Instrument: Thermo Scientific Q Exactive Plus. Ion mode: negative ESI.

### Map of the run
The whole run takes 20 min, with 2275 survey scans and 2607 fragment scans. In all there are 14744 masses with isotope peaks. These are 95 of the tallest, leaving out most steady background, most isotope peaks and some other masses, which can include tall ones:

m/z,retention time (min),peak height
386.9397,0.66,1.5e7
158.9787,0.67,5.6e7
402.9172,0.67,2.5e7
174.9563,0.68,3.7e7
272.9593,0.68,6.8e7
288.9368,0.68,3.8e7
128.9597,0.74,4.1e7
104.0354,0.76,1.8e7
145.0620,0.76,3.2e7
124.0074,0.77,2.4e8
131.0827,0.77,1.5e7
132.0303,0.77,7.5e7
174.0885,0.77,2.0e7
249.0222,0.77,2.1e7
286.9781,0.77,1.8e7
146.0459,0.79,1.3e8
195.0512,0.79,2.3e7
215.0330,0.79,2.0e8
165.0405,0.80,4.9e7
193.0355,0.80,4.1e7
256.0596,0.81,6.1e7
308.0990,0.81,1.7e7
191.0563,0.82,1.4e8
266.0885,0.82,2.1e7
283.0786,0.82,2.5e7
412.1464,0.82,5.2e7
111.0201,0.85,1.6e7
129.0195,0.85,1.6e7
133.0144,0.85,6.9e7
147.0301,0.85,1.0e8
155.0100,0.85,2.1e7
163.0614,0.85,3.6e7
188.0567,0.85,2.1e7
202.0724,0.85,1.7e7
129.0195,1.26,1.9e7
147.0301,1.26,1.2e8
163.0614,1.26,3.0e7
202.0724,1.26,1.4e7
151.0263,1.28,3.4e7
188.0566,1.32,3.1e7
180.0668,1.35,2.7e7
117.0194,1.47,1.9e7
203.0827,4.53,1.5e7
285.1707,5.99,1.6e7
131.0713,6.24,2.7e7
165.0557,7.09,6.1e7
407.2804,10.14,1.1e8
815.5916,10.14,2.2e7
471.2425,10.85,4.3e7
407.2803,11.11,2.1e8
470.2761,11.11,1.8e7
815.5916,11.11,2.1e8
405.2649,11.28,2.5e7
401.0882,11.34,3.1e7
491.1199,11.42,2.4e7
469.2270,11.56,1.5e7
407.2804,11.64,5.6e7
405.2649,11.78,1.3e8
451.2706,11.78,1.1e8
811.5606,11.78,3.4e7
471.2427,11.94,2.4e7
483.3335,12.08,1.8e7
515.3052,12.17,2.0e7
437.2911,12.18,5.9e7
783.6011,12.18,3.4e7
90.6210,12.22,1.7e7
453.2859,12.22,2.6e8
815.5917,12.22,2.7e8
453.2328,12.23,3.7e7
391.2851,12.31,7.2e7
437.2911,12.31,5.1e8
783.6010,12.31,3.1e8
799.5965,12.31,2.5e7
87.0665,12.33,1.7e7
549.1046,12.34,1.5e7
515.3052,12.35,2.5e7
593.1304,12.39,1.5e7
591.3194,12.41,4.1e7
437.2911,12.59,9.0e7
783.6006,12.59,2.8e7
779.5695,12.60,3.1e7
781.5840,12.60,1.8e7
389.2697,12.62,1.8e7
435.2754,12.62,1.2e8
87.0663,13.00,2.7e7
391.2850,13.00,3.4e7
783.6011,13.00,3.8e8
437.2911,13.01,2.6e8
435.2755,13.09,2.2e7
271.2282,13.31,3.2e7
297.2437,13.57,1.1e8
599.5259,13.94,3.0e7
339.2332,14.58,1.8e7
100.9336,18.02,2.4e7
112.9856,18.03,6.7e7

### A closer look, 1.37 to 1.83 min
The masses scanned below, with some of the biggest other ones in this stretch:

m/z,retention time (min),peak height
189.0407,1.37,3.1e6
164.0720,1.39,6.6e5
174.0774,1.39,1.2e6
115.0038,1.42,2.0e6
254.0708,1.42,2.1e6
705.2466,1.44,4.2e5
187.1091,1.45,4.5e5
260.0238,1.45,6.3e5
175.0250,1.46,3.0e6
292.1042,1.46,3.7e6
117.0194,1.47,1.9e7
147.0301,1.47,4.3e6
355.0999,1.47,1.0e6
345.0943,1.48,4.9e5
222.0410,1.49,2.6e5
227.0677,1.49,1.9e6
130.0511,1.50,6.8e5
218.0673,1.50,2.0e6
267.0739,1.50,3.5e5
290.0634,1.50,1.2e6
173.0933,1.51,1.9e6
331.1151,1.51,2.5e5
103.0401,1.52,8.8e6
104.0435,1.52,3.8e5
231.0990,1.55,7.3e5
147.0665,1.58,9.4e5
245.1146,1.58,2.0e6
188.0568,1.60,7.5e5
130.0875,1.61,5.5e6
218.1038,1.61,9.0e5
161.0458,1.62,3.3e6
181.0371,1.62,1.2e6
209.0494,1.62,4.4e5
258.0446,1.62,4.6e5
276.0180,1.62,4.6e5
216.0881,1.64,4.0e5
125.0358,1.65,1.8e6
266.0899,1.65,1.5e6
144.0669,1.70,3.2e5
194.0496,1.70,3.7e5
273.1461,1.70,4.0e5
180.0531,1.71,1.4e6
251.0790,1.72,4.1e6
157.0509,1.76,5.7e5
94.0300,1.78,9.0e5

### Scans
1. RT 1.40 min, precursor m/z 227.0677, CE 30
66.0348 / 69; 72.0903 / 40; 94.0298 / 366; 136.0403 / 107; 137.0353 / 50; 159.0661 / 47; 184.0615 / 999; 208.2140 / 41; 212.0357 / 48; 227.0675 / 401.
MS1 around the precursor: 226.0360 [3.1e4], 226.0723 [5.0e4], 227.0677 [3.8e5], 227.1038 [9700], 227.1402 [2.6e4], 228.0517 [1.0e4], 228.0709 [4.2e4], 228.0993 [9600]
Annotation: C9H12N2O5, seen as [M-H]-. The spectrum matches deoxyuridine, O=c1nc(O)ccn1C1CC(O)C(CO)O1 (MSI level 2).
Fragment ions: 227.0675 C9H11N2O5- precursor; 184.0615 C8H10NO4- (HNCO lost); 137.0353 C6H5N2O2- (C3H6O3 lost); 136.0403 C7H6NO2- (C2H5NO3 lost); 94.0298 C5H4NO-; 66.0348 C4H4N-

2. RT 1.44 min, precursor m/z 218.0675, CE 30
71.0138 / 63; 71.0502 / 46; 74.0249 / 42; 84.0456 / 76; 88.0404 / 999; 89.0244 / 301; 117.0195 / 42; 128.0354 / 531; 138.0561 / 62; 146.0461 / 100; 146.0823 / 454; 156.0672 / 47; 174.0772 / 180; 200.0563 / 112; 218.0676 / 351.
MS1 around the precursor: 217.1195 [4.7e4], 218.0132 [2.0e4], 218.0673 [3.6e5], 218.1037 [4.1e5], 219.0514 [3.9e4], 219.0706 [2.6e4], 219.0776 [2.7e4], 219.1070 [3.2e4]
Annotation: The ion is C8H12NO6-. (p = 1.00). Likely class: Carboxylic acids and derivatives.
Fragment ions: 218.0676 C8H12NO6- precursor; 200.0563 C8H10NO5- (H2O lost); 174.0772 C7H12NO4- (CO2 lost); 156.0672 C7H10NO3- (CH2O3 lost); 146.0823 C6H12NO3- (C2O3 lost); 146.0461 C5H8NO4- (C3H4O2 lost); 138.0561 C7H8NO2- (CH4O4 lost); 128.0354 C5H6NO3- (C3H6O3 lost); 117.0195 C4H5O4-; 89.0244 C3H5O3-; 88.0404 C3H6NO2-; 84.0456 C4H6NO-; 74.0249 C2H4NO2-; 71.0502 C4H7O-; 71.0138 C3H3O2-

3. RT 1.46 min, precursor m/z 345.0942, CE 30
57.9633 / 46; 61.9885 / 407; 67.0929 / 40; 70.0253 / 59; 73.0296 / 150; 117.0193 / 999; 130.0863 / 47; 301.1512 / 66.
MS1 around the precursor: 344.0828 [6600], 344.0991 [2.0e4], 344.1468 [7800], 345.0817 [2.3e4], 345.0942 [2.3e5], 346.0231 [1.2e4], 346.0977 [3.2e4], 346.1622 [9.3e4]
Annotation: Tentative composition C13H17N2O9-. Another ion of the same compound would help confirm this. (p = 0.61).
Fragment ions: 117.0193 C4H5O4-; 73.0296 C3H5O2-

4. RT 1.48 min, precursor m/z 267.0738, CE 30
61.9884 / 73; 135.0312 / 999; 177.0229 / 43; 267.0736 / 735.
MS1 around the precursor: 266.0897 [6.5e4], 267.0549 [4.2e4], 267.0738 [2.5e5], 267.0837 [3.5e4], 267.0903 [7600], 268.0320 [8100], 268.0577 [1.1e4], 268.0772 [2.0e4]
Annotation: The ion is C10H11N4O5-. (p = 0.99).
Fragment ions: 267.0736 C10H11N4O5- precursor; 135.0312 C5H3N4O-

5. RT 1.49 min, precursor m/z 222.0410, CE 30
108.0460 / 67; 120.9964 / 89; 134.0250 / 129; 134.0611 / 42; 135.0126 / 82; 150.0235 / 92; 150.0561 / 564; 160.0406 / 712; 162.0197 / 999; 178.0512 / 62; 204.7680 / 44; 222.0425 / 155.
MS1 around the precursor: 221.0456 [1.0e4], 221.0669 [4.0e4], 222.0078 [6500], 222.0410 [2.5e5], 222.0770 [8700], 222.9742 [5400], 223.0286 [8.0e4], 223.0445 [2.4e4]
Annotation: The ion is C10H8NO5-. (p = 1.00).
Fragment ions: 222.0425 C10H8NO5- precursor; 178.0512 C9H8NO3- (CO2 lost); 160.0406 C9H6NO2- (CH2O3 lost); 150.0561 C8H8NO2- (C2O3 lost); 134.0611 C8H8NO- (C2O4 lost); 134.0250 C7H4NO2- (C3H4O3 lost); 108.0460 C6H6NO-

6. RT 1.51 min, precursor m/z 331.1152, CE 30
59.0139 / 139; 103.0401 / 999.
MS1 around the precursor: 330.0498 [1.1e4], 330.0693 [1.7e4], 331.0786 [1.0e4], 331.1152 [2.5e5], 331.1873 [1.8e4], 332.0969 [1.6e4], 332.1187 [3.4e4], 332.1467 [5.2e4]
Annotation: Tentative composition C13H19N2O8-. (p = 0.51).
Fragment ions: 103.0401 C4H7O3-; 59.0139 C2H3O2-

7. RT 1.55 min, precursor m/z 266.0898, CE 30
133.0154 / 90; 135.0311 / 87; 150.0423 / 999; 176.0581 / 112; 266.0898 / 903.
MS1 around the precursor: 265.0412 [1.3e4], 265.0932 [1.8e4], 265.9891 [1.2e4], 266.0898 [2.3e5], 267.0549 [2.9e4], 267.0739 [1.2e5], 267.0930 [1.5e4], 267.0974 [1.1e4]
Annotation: The ion is C10H12N5O4-. (p = 1.00).
Fragment ions: 266.0898 C10H12N5O4- precursor; 176.0581 C7H6N5O- (C3H6O3 lost); 150.0423 C5H4N5O-; 135.0311 C5H3N4O-

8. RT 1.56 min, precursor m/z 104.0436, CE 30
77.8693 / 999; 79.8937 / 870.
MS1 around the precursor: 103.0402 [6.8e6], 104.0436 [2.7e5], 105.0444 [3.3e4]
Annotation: Tentative composition C4H7O3-. The selected precursor is its M+1 isotope peak.

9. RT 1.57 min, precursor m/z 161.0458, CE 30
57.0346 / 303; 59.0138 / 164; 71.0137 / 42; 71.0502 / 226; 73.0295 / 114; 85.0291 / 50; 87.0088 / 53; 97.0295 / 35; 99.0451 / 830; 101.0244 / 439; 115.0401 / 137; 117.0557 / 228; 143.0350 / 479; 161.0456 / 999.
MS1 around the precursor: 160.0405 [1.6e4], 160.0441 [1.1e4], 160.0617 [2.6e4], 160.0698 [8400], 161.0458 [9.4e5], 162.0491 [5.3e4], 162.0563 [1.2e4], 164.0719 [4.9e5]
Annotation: The ion is C6H9O5-. (p = 1.00). Likely class: Fatty Acyls.
Fragment ions: 161.0456 C6H9O5- precursor; 143.0350 C6H7O4- (H2O lost); 117.0557 C5H9O3- (CO2 lost); 115.0401 C5H7O3- (CH2O2 lost); 101.0244 C4H5O3- (C2H4O2 lost); 99.0451 C5H7O2- (CH2O3 lost); 97.0295 C5H5O2- (CH2O2 + H2O lost); 87.0088 C3H3O3- (C3H6O2 lost); 85.0291 C4H5O2- (C2H4O3 lost); 73.0295 C3H5O2- (C3H4O3 lost); 71.0502 C4H7O- (C2H2O4 lost); 71.0137 C3H3O2- (C3H6O3 lost); 59.0138 C2H3O2-; 57.0346 C3H5O-

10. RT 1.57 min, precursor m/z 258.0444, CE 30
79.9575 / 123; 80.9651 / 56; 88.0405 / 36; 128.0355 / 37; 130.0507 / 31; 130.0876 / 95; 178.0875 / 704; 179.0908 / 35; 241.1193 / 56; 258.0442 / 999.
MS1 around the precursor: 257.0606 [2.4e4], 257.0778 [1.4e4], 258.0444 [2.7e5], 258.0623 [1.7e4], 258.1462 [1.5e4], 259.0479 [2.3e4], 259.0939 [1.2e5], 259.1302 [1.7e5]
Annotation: C10H12NO5S-; most likely C10H13NO5S as [M-H]-. No structure assigned. (p = 0.97).
Fragment ions: 258.0442 C10H12NO5S- precursor; 178.0875 C10H12NO2- (SO3 lost); 130.0507 C5H8NO3-; 128.0355 C5H6NO3-; 88.0405 C3H6NO2-; 80.9651 HO3S-
Candidates for C10H13NO5S [M-H]-, with the chance of each: 14% [4-(2-acetamidoethyl)phenyl] hydrogen sulfate, CC(=O)NCCc1ccc(OS(=O)(=O)O)cc1; 86% none of these

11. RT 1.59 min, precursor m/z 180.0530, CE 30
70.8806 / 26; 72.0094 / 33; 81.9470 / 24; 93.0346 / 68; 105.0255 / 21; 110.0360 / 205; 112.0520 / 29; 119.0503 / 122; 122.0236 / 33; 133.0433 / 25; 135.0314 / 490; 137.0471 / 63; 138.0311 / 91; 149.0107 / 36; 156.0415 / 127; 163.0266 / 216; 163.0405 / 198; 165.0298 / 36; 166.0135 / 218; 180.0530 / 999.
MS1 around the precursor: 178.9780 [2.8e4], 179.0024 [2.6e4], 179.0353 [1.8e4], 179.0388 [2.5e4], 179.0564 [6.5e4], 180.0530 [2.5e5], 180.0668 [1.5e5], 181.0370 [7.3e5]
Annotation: C6H6N5O2-; most likely C6H7N5O2 as [M-H]-. No structure assigned. (p = 0.99).
Fragment ions: 180.0530 C6H6N5O2- precursor; 138.0311 C5H4N3O2- (CH2N2 lost); 137.0471 C5H5N4O- (HNCO lost); 135.0314 C5H3N4O- (CH3NO lost); 112.0520 C4H6N3O- (C2N2O lost); 110.0360 C4H4N3O- (C2H2N2O lost); 72.0094 C2H2NO2-
Candidates for C6H7N5O2 [M-H]-, with the chance of each: 10% 2-imino-7-methyl-3H-purine-6,8-diol, Cn1c(=O)[nH]c2[nH]c(N)nc(=O)c21; 3% 2-amino-9-methyl-1,7-dihydropurine-6,8-dione, Cn1c(=O)[nH]c2c(=O)[nH]c(N)nc21; 87% none of these

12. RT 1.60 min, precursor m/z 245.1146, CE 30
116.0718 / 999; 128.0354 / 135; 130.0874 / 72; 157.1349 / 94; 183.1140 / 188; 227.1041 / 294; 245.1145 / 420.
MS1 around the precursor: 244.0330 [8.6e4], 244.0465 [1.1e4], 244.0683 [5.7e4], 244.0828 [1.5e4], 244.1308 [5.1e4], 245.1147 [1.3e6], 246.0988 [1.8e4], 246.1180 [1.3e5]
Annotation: Level 3: C10H18N2O5 | [M-H]- | Val-Glu or isomer | CC(C)C(N)C(=O)NC(CCC(=O)O)C(=O)O.
Fragment ions: 245.1145 C10H17N2O5- precursor; 227.1041 C10H15N2O4- (H2O lost); 183.1140 C9H15N2O2- (CH2O3 lost); 157.1349 C8H17N2O- (C2O4 lost); 128.0354 C5H6NO3-; 116.0718 C5H10NO2-

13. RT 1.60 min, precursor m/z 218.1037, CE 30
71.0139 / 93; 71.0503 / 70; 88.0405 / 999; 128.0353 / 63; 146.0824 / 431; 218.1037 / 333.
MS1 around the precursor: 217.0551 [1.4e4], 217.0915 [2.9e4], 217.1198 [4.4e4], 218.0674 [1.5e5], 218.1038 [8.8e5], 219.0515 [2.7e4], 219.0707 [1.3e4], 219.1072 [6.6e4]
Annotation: [M-H]-, C9H17NO5, CC(C)(CO)C(O)C(=O)NCCC(=O)O, pantothenic acid [level 2] Stereochemistry is not determined.
Fragment ions: 218.1037 C9H16NO5- precursor; 146.0824 C6H12NO3- (*NC(=O)C(O)C(C)(C)CO); 88.0405 C3H6NO2-; 71.0503 C4H7O- (*C(C)(C)CO); 71.0139 C3H3O2-

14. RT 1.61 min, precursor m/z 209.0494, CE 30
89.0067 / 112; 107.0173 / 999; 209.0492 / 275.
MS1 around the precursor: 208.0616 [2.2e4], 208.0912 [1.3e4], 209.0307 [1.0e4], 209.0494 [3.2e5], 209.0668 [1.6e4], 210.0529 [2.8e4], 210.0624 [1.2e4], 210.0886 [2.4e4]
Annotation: The ion is C7H13O5S-. (p = 0.99).
Fragment ions: 209.0492 C7H13O5S- precursor; 107.0173 C3H7O2S-; 89.0067 C3H5OS-

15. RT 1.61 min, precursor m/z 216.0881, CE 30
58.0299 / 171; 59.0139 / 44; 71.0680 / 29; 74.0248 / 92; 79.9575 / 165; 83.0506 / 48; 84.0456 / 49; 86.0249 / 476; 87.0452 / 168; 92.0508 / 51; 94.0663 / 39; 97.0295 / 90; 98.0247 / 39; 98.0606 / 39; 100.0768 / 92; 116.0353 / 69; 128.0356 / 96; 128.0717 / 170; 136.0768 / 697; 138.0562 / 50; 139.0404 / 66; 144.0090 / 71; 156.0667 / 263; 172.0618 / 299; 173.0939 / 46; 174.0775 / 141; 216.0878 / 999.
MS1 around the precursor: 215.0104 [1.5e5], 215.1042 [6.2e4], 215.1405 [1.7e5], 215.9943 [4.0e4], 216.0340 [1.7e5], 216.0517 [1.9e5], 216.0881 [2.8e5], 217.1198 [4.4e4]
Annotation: The ion is C9H14NO5-. (p = 1.00).
Fragment ions: 216.0878 C9H14NO5- precursor; 174.0775 C7H12NO4- (C2H2O lost); 172.0618 C7H10NO4- (C2H4O lost); 156.0667 C7H10NO3- (C2H4O2 lost); 139.0404 C7H7O3- (C2H7NO2 lost); 138.0562 C7H8NO2- (C2H6O3 lost); 136.0768 C8H10NO- (CH4O4 lost); 128.0717 C6H10NO2- (C3H4O3 lost); 128.0356 C5H6NO3- (C4H8O2 lost); 116.0353 C4H6NO3-; 100.0768 C5H10NO-; 98.0606 C5H8NO-; 98.0247 C4H4NO2-; 97.0295 C5H5O2-; 94.0663 C6H8N-; 92.0508 C6H6N-; 87.0452 C4H7O2-; 86.0249 C3H4NO2-; 84.0456 C4H6NO-; 83.0506 C5H7O-; 74.0248 C2H4NO2-; 59.0139 C2H3O2-; 58.0299 C2H4NO-

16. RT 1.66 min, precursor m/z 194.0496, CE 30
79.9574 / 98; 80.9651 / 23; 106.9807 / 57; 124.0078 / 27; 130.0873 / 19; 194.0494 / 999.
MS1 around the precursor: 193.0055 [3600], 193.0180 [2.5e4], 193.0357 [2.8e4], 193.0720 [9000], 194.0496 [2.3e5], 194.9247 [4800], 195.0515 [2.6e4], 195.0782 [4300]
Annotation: The ion is C6H12NO4S-. (p = 1.00).
Fragment ions: 194.0494 C6H12NO4S- precursor; 130.0873 C6H12NO2- (O2S lost); 124.0078 C2H6NO3S- (C4H6O lost); 106.9807 C2H3O3S- (C4H9NO lost); 80.9651 HO3S-

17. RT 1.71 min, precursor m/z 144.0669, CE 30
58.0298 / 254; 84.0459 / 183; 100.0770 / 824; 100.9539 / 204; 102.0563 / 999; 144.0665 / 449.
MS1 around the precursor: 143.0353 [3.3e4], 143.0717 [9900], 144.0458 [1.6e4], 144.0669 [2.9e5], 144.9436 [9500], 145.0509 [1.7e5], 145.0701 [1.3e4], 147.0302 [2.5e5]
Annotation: The ion is C6H10NO3-. (p = 1.00).
Fragment ions: 144.0665 C6H10NO3- precursor; 102.0563 C4H8NO2- (C2H2O lost); 100.0770 C5H10NO- (CO2 lost); 84.0459 C4H6NO- (C2H4O2 lost); 58.0298 C2H4NO- (C4H6O2 lost)

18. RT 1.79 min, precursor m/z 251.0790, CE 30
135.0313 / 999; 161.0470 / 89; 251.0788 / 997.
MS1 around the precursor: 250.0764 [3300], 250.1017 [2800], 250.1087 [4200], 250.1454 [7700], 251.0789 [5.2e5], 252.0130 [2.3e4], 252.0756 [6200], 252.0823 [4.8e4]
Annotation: The ion is C10H11N4O4-. (p = 0.92).
Fragment ions: 251.0788 C10H11N4O4- precursor; 161.0470 C7H5N4O- (C3H6O3 lost); 135.0313 C5H3N4O-

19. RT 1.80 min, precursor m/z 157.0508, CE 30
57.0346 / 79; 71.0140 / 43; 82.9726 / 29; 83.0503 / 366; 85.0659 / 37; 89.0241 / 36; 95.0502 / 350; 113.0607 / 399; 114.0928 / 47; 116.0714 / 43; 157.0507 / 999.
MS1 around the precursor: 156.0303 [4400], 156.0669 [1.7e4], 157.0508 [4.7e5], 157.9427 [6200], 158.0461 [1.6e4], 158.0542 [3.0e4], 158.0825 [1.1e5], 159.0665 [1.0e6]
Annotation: C7H9O4-; most likely C7H10O4 as [M-H]-. No structure assigned. (p = 0.98).
Fragment ions: 157.0507 C7H9O4- precursor; 113.0607 C6H9O2- (CO2 lost); 95.0502 C6H7O- (CH2O3 lost); 89.0241 C3H5O3- (C4H4O lost); 85.0659 C5H9O- (C2O3 lost); 83.0503 C5H7O- (C2H2O3 lost); 71.0140 C3H3O2- (C4H6O2 lost); 57.0346 C3H5O-

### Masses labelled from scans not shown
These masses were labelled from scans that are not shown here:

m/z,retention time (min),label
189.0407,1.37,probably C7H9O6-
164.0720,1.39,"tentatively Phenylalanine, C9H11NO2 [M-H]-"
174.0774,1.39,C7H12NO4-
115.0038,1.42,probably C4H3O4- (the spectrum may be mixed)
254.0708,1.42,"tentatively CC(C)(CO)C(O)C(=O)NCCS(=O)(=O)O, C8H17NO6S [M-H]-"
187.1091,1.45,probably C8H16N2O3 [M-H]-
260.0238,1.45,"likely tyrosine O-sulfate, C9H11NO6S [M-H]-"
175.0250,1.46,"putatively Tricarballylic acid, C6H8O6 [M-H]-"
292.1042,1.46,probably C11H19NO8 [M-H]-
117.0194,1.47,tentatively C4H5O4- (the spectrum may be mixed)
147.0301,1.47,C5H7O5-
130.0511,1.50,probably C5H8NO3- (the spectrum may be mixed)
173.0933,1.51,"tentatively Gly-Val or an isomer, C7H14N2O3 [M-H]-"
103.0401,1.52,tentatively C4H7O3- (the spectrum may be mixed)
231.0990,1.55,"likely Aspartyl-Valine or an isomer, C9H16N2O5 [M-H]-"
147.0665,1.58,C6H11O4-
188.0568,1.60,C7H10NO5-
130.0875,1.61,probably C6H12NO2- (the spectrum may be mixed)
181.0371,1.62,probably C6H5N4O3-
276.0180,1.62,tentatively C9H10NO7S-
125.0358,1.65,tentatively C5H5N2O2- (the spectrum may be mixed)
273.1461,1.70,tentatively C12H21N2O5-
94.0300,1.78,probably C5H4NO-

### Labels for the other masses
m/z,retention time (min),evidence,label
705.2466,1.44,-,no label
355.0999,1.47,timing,probably [M+NO3]- of the molecule that gives 292.1042 (C11H19NO8)
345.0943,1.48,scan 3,tentatively C13H17N2O9-
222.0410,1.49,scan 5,C10H8NO5-
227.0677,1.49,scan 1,"putatively deoxyuridine, C9H12N2O5 [M-H]-"
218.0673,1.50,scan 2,C8H12NO6-
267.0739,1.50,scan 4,C10H11N4O5-
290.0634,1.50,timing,probably [M+NO3]- of the molecule that gives 227.0677 (putatively deoxyuridine)
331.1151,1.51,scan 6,tentatively C13H19N2O8-
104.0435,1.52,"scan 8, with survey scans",probably an isotope peak of 103.0401
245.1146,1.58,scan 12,"tentatively Val-Glu or an isomer, C10H18N2O5 [M-H]-"
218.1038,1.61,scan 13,"putatively pantothenic acid, C9H17NO5 [M-H]-"
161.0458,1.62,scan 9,C6H9O5-
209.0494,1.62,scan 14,C7H13O5S-
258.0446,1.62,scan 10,probably C10H13NO5S [M-H]-
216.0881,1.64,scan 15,C9H14NO5-
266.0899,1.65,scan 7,C10H12N5O4-
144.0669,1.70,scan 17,C6H10NO3-
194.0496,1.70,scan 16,C6H12NO4S-
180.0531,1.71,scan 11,probably C6H7N5O2 [M-H]-
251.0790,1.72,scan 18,C10H11N4O4-
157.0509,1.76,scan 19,probably C7H10O4 [M-H]-

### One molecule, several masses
- At 1.46 min, 2 masses probably come from one molecule, C11H19NO8: 292.1042 [M-H]- and 355.0999 [M+NO3]-.
- At 1.49 min, 2 masses probably come from one molecule, putatively deoxyuridine (C9H12N2O5): 227.0677 [M-H]- and 290.0634 [M+NO3]-.